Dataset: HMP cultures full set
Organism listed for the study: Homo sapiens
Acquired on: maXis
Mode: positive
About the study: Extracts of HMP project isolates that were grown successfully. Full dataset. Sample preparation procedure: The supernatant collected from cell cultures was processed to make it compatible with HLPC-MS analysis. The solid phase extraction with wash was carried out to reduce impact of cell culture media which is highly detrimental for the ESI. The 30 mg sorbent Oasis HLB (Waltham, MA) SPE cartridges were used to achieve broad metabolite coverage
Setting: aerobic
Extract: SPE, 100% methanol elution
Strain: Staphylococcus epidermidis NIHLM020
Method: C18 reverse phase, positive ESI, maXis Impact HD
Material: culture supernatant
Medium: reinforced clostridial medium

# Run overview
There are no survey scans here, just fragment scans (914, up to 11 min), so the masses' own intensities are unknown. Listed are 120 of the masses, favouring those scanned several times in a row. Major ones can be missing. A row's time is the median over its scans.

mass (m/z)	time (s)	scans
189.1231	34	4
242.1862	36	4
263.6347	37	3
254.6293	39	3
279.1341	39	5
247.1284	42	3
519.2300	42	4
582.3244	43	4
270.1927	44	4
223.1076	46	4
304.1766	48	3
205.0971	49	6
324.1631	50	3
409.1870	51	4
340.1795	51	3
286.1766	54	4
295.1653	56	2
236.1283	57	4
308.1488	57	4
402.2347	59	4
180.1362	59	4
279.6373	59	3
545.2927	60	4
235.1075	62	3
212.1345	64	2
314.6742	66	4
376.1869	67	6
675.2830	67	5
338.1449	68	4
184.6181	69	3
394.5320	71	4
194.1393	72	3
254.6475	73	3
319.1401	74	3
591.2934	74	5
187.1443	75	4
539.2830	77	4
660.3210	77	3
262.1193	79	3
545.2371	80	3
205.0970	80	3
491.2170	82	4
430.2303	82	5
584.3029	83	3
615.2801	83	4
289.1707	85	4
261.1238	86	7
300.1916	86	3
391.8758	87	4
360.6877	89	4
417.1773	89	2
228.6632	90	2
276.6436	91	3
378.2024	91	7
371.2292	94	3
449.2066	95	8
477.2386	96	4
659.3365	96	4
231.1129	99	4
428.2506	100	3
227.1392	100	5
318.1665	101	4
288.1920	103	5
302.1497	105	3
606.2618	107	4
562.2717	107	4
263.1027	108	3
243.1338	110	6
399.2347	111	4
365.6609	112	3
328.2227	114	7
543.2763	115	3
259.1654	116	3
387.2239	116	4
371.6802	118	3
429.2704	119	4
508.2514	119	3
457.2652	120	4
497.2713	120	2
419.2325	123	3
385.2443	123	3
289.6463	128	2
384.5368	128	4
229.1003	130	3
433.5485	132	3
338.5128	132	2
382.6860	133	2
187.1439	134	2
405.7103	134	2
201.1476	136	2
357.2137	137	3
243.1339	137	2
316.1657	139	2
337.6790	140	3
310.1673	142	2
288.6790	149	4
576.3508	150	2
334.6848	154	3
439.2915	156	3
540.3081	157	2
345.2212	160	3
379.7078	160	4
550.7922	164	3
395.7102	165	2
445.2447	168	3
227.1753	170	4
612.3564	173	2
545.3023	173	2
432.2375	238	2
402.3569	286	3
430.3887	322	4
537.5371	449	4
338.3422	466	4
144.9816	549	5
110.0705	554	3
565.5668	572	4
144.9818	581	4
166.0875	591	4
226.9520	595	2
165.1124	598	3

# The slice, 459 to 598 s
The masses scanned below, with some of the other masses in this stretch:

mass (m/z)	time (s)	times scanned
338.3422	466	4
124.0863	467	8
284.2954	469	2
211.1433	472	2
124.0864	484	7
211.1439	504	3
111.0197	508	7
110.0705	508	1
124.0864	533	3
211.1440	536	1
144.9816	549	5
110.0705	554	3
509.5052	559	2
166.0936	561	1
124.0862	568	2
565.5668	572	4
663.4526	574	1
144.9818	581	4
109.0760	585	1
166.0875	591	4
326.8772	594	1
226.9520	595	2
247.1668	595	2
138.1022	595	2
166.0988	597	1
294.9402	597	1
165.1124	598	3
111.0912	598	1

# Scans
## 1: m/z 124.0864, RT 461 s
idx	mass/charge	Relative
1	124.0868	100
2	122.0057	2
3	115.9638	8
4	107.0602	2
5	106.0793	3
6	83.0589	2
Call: Ion formula C6H10N3+; adduct and structure open.

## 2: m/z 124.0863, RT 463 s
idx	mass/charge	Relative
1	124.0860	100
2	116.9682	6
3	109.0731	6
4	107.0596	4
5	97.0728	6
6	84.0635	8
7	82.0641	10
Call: Ion C6H10N3+, likely [M+H]+ of C6H9N3; structure open.

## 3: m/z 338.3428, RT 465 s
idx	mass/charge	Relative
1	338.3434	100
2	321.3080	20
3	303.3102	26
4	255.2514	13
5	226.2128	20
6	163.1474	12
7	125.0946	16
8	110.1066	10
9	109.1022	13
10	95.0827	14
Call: Ion formula C22H44NO+; adduct and structure open. A better scan would help confirm this.

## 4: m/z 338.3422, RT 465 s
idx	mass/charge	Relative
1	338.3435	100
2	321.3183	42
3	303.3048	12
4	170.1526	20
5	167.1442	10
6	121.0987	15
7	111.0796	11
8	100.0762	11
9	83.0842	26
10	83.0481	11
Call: Precursor loses H2O + NH3 to 303.3048. Low-mass fragments fit 100.0762 C5H10NO+, 83.0842 C6H11+. Formula: undetermined. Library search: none.

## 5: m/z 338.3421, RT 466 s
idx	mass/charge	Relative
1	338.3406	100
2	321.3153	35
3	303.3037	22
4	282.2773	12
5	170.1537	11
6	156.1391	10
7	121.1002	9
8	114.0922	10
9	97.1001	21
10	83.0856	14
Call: Ion C22H44NO+, likely [M+H]+ of C22H43NO; structure open.
Peak assignments:
- 338.3406 C22H44NO+ (precursor)
- 321.3153 C22H41O+ loss of NH3
- 303.3037 C22H39+ loss of H2O + NH3
- 282.2773 C18H36NO+ loss of C4H8
- 170.1537 C10H20NO+
- 121.1002 C9H13+
- 114.0922 C6H12NO+
- 97.1001 C7H13+
- 83.0856 C6H11+

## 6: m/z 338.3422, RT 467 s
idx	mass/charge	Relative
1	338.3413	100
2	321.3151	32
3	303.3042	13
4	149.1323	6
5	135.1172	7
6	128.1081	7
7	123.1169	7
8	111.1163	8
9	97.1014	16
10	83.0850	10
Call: Tentatively the lipid FA 22:1 amide (C22H43NO, [M+H]+).
Peak assignments:
- 338.3413 C22H44NO+ (precursor)
- 321.3151 C22H41O+ loss of NH3
- 303.3042 C22H39+ loss of H2O + NH3
- 149.1323 C11H17+
- 135.1172 C10H15+
- 123.1169 C9H15+
- 111.1163 C8H15+
- 97.1014 C7H13+
- 83.0850 C6H11+

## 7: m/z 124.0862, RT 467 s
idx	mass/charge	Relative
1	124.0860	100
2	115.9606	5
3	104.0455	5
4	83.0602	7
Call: Ion formula probably C6H10N3+.

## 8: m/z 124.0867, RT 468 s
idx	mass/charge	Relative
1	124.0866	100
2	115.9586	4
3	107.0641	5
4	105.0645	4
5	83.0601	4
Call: Ion formula C6H10N3+; adduct and structure open.

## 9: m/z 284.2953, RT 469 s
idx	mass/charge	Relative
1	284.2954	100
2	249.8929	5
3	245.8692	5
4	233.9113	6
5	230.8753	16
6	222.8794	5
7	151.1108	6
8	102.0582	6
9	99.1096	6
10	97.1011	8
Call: Ion formula probably C18H38NO+.

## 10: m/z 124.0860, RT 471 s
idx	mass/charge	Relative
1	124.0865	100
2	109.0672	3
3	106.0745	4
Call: Ion formula C6H10N3+; adduct and structure open. A better scan would help confirm this.

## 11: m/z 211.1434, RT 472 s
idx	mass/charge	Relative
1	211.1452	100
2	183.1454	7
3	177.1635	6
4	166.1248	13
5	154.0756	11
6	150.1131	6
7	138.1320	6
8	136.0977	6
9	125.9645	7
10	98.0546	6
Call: Ion formula probably C11H19N2O2+.

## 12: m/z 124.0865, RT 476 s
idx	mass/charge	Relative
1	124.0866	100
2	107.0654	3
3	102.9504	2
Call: Ion formula C6H10N3+; adduct and structure open. A better scan would help confirm this.

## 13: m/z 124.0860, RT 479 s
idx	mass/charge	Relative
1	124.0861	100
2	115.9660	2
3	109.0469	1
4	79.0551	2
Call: Ion formula C6H10N3+; adduct and structure open. A better scan would help confirm this.

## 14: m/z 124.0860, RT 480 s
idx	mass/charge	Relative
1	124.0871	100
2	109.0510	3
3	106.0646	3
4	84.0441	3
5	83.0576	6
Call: Ion formula C6H10N3+; adduct and structure open. A better scan would help confirm this.

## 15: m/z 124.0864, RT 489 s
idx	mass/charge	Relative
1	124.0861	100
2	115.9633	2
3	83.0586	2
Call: Ion formula C6H10N3+; adduct and structure open. A better scan would help confirm this.

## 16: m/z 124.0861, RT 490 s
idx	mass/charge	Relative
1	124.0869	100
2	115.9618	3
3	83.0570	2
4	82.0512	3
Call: Ion formula probably C6H10N3+.

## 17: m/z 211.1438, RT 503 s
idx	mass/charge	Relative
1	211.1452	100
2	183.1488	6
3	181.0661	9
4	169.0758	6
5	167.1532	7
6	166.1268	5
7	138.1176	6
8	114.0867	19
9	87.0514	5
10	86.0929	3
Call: Ion formula probably C11H19N2O2+.

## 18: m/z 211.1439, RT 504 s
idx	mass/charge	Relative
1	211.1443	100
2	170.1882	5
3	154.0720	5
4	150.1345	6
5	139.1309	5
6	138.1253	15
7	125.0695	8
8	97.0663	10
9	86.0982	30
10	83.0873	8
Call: Ion C11H19N2O2+, likely [M+H]+ of C11H18N2O2; structure open.

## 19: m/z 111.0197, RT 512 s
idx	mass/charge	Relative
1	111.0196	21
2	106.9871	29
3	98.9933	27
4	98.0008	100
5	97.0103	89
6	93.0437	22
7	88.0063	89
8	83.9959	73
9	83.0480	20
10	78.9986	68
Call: Ion formula probably C2H8O3P+. A better scan would help confirm this. Much of the strong signal is not assigned to this ion.

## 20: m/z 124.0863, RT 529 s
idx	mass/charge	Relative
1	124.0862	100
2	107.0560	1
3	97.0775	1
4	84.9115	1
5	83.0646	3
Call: Ion C6H10N3+, likely [M+H]+ of C6H9N3; structure open.

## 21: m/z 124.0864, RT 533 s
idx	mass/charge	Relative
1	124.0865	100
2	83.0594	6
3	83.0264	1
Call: Ion formula C6H10N3+; adduct and structure open. A better scan would help confirm this.
Peak assignments:
- 124.0865 C6H10N3+ (precursor)
- 83.0594 C4H7N2+ loss of C2H3N

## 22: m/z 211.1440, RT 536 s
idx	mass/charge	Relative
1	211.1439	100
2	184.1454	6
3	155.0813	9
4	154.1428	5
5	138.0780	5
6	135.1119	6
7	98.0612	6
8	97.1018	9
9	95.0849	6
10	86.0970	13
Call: Ion formula C11H19N2O2+; adduct and structure open.
Peak assignments:
- 211.1439 C11H19N2O2+ (precursor)
- 155.0813 C7H11N2O2+ loss of C4H8
- 138.0780 C7H10N2O+•
- 135.1119 C5H15N2O2+ loss of C6H4
- 97.1018 C7H13+
- 95.0849 C7H11+
- 86.0970 C5H12N+

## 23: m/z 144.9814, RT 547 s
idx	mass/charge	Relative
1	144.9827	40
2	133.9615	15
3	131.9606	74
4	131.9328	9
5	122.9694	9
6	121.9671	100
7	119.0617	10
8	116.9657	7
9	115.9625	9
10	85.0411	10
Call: Reads as inorganic or metal-containing ion.

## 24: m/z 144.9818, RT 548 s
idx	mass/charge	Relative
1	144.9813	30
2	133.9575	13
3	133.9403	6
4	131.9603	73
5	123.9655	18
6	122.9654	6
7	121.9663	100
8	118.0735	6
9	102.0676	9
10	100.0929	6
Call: Reads as inorganic or metal-containing ion.

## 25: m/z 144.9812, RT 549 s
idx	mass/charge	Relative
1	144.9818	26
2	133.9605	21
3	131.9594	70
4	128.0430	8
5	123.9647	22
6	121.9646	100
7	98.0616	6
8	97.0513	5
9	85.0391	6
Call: Reads as inorganic or metal-containing ion.

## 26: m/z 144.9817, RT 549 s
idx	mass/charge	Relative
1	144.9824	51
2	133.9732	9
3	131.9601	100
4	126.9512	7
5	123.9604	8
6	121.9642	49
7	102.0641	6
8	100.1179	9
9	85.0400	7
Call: Likely iron adduct ion: FeC3H7NO2+.

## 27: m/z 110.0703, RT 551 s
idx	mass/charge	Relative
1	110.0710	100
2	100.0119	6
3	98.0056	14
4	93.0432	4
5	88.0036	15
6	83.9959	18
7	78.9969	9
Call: Ion formula probably C5H8N3+. A better scan would help confirm this.

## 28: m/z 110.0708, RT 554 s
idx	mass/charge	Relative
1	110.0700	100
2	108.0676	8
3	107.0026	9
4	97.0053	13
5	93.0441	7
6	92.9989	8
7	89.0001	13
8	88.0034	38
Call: Ion formula C5H8N3+; adduct and structure open. A better scan would help confirm this.

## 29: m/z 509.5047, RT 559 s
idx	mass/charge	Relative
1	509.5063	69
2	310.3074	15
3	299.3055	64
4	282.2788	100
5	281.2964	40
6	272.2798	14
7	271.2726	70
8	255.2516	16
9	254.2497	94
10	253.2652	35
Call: Ion C32H65N2O2+, likely [M+H]+ of C32H64N2O2; structure open. Likely class: Fatty Acyls.
Possible structures for C32H64N2O2 [M+H]+ (probability):
- N-[2-(tetradecanoylamino)ethyl]hexadecanamide, CCCCCCCCCCCCCCCC(=O)NCCNC(=O)CCCCCCCCCCCCC (50%)
- none of these (50%)
Peak assignments:
- 509.5063 C32H65N2O2+ (precursor)
- 310.3074 C20H40NO+
- 299.3055 C18H39N2O+
- 282.2788 C18H36NO+
- 271.2726 C16H35N2O+

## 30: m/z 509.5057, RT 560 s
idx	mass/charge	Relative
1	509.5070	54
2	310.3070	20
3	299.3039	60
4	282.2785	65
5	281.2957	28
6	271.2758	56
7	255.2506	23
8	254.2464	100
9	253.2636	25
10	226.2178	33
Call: Tentative formulas, best first: C32H65N2O2+ 0.33. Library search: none.

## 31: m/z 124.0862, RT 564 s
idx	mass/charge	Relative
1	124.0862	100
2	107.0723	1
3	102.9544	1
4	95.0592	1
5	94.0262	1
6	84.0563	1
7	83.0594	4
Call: Ion formula C6H10N3+; adduct and structure open.
Peak assignments:
- 124.0862 C6H10N3+ (precursor)
- 95.0592 C5H7N2+ loss of CH3N
- 84.0563 C3H6N3+ loss of C3H4
- 83.0594 C4H7N2+ loss of C2H3N

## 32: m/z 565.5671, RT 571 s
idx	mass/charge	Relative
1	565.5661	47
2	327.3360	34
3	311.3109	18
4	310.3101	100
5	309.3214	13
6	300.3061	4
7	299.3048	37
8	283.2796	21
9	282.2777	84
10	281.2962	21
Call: Likely N-[2-(hexadecanoylamino)ethyl]octadecanamide, CCCCCCCCCCCCCCCCCC(=O)NCCNC(=O)CCCCCCCCCCCCCCC or a close isomer (C36H72N2O2, [M+H]+).
Peak assignments:
- 565.5661 C36H73N2O2+ (precursor)
- 327.3360 C20H43N2O+
- 310.3101 C20H40NO+
- 299.3048 C18H39N2O+
- 282.2777 C18H36NO+
- 281.2962 C18H37N2+

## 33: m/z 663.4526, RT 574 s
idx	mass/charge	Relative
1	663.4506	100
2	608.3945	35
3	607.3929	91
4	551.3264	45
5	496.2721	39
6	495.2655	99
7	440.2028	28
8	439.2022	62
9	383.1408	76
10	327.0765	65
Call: Level 3: C42H63O4P | [M+H]+ | Tris(2,4-di-tert-butylphenyl)phosphate or isomer | c1(C(C)(C)C)ccc(OP(=O)(Oc2ccc(C(C)(C)C)cc2C(C)(C)C)Oc2ccc(C(C)(C)C)cc2C(C)(C)C)c(C(C)(C)C)c1. Class: Organic acids and derivatives > Organic phosphoric acids and derivatives.
Peak assignments:
- 663.4506 C42H64O4P+ (precursor)
- 607.3929 C38H56O4P+ loss of C4H8
- 551.3264 C34H48O4P+
- 496.2721 C30H41O4P+•
- 495.2655 C30H40O4P+
- 439.2022 C26H32O4P+
- 383.1408 C22H24O4P+
- 327.0765 C18H16O4P+

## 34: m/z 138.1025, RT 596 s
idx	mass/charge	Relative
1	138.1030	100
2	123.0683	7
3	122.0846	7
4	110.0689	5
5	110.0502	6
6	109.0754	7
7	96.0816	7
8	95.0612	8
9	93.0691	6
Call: Ion C7H12N3+, likely [M+H]+ of C7H11N3; structure open.
Possible structures for C7H11N3 [M+H]+ (probability):
- 2,3,5,6,7,8-hexahydroimidazo[4,5-d]azepine, C1=C2NCN=C2CCNC1 (14%)
- 2,3,4,6,7,8-hexahydropyrido[3,2-d]pyrimidine, C1CN=C2CNCN=C2C1 (6%)
- 3-methyl-4,5,6,7-tetrahydro-3aH-pyrazolo[4,3-c]pyridine, CC1=NN=C2CCNCC12 (6%)
- none of these (74%)
Peak assignments:
- 138.1030 C7H12N3+ (precursor)
- 122.0846 C7H10N2+•
- 109.0754 C6H9N2+ loss of CH3N
- 96.0816 C6H10N+ loss of CH2N2
- 95.0612 C5H7N2+ loss of C2H5N

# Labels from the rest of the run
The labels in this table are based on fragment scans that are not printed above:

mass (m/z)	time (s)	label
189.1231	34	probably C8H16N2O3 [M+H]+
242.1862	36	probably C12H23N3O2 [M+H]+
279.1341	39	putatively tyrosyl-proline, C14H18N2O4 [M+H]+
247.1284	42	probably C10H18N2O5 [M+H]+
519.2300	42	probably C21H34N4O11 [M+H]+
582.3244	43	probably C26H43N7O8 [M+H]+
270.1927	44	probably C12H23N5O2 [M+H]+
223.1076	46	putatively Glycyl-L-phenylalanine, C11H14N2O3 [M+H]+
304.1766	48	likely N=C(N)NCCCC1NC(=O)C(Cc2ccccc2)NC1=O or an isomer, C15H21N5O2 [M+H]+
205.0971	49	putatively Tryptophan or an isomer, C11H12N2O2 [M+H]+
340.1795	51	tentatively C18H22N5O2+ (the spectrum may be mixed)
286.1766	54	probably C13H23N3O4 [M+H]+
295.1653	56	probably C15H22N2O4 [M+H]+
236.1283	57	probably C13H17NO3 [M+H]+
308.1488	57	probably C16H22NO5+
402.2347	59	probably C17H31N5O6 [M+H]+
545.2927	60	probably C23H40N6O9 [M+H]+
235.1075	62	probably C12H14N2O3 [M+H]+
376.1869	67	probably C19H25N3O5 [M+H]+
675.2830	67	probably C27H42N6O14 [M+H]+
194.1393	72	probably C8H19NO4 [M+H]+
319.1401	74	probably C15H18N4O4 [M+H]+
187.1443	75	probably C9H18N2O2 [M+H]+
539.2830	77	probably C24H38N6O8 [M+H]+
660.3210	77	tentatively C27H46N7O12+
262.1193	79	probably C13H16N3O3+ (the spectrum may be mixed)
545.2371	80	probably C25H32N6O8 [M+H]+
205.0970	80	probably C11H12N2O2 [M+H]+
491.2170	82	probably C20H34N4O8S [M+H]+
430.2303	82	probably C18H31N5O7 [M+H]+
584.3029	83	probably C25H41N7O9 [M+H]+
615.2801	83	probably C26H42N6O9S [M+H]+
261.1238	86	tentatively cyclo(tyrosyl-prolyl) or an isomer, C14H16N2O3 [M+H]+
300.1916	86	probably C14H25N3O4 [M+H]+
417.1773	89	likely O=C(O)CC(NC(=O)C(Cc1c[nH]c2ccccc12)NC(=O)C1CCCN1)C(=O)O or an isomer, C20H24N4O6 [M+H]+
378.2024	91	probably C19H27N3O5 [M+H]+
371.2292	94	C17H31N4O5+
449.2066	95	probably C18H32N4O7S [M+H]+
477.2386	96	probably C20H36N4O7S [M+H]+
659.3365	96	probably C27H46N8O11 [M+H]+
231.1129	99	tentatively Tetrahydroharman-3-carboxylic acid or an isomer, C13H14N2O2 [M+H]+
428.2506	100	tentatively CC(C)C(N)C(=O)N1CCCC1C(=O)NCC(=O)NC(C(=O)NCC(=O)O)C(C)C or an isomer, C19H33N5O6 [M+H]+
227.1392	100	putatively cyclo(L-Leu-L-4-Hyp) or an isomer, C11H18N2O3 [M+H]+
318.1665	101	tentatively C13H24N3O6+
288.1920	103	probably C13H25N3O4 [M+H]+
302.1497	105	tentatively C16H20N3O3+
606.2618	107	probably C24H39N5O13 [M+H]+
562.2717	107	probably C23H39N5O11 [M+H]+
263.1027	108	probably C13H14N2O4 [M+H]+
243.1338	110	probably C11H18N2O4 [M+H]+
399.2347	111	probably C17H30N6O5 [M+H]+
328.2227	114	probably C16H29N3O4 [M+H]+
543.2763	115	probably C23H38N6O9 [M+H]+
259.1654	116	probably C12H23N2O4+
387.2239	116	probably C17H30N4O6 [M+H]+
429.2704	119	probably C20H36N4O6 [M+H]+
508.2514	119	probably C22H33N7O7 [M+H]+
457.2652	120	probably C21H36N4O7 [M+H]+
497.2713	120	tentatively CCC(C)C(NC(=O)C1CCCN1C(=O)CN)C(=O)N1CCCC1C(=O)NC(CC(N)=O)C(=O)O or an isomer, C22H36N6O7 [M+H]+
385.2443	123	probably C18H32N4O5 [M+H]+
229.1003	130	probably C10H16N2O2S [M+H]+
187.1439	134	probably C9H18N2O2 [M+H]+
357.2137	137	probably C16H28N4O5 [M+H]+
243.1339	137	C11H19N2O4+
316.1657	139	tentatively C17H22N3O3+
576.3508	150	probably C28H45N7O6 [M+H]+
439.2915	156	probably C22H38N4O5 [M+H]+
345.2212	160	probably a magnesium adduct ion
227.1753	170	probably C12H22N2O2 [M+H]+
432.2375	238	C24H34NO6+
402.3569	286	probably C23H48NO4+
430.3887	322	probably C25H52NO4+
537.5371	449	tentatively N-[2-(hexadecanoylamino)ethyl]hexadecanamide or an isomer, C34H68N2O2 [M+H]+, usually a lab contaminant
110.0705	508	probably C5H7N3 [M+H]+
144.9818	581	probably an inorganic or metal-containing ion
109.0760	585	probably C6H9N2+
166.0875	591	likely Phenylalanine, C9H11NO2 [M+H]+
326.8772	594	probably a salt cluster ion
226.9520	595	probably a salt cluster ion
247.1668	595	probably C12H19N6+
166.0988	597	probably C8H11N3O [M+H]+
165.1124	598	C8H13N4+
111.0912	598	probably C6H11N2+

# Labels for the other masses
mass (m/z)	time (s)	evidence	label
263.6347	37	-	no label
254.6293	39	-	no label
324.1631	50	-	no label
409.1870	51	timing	probably [2M+H]+ of the molecule that gives 205.0971 (putatively Tryptophan or an isomer)
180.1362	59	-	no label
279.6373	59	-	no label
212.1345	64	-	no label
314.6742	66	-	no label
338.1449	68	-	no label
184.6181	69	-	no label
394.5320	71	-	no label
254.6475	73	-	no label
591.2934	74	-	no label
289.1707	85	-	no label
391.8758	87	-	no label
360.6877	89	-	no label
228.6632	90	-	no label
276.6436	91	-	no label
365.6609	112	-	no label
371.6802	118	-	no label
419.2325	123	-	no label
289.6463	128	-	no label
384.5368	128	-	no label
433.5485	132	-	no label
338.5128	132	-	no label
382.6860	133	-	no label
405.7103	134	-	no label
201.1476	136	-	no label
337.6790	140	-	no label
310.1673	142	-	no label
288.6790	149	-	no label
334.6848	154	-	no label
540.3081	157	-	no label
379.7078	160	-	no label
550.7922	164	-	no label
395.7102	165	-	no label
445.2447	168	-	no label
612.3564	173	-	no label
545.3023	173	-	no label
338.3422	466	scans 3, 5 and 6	tentatively FA 22:1 amide, C22H43NO [M+H]+, usually a lab contaminant
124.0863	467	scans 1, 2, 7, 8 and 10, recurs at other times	probably C6H9N3 [M+H]+ (perhaps background, or a peak's tail)
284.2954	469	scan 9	tentatively C18H38NO+
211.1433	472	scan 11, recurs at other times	tentatively C11H19N2O2+ (perhaps background, or a peak's tail)
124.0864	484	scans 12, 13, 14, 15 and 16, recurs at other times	probably C6H10N3+ (perhaps background, or a peak's tail)
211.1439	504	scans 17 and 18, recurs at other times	probably C11H18N2O2 [M+H]+ (perhaps background, or a peak's tail)
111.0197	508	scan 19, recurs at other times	tentatively C2H8O3P+ (the spectrum may be mixed) (perhaps background, or a peak's tail)
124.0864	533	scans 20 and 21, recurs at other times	probably C6H9N3 [M+H]+ (perhaps background, or a peak's tail)
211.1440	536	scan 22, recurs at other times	C11H19N2O2+ (perhaps background, or a peak's tail)
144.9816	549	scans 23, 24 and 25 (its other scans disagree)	probably an inorganic or metal-containing ion
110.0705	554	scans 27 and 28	tentatively C5H8N3+
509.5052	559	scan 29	probably C32H64N2O2 [M+H]+
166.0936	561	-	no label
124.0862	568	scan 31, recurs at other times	C6H10N3+ (perhaps background, or a peak's tail)
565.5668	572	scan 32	likely N-[2-(hexadecanoylamino)ethyl]octadecanamide or an isomer, C36H72N2O2 [M+H]+, usually a lab contaminant
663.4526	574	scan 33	tentatively Tris(2,4-di-tert-butylphenyl)phosphate or an isomer, C42H63O4P [M+H]+, usually a lab contaminant
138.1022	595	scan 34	probably C7H11N3 [M+H]+
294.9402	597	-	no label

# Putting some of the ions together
- At 49 s, 2 masses probably come from one molecule, putatively Tryptophan or an isomer (C11H12N2O2): 205.0971 [M+H]+ and 409.1870 [2M+H]+.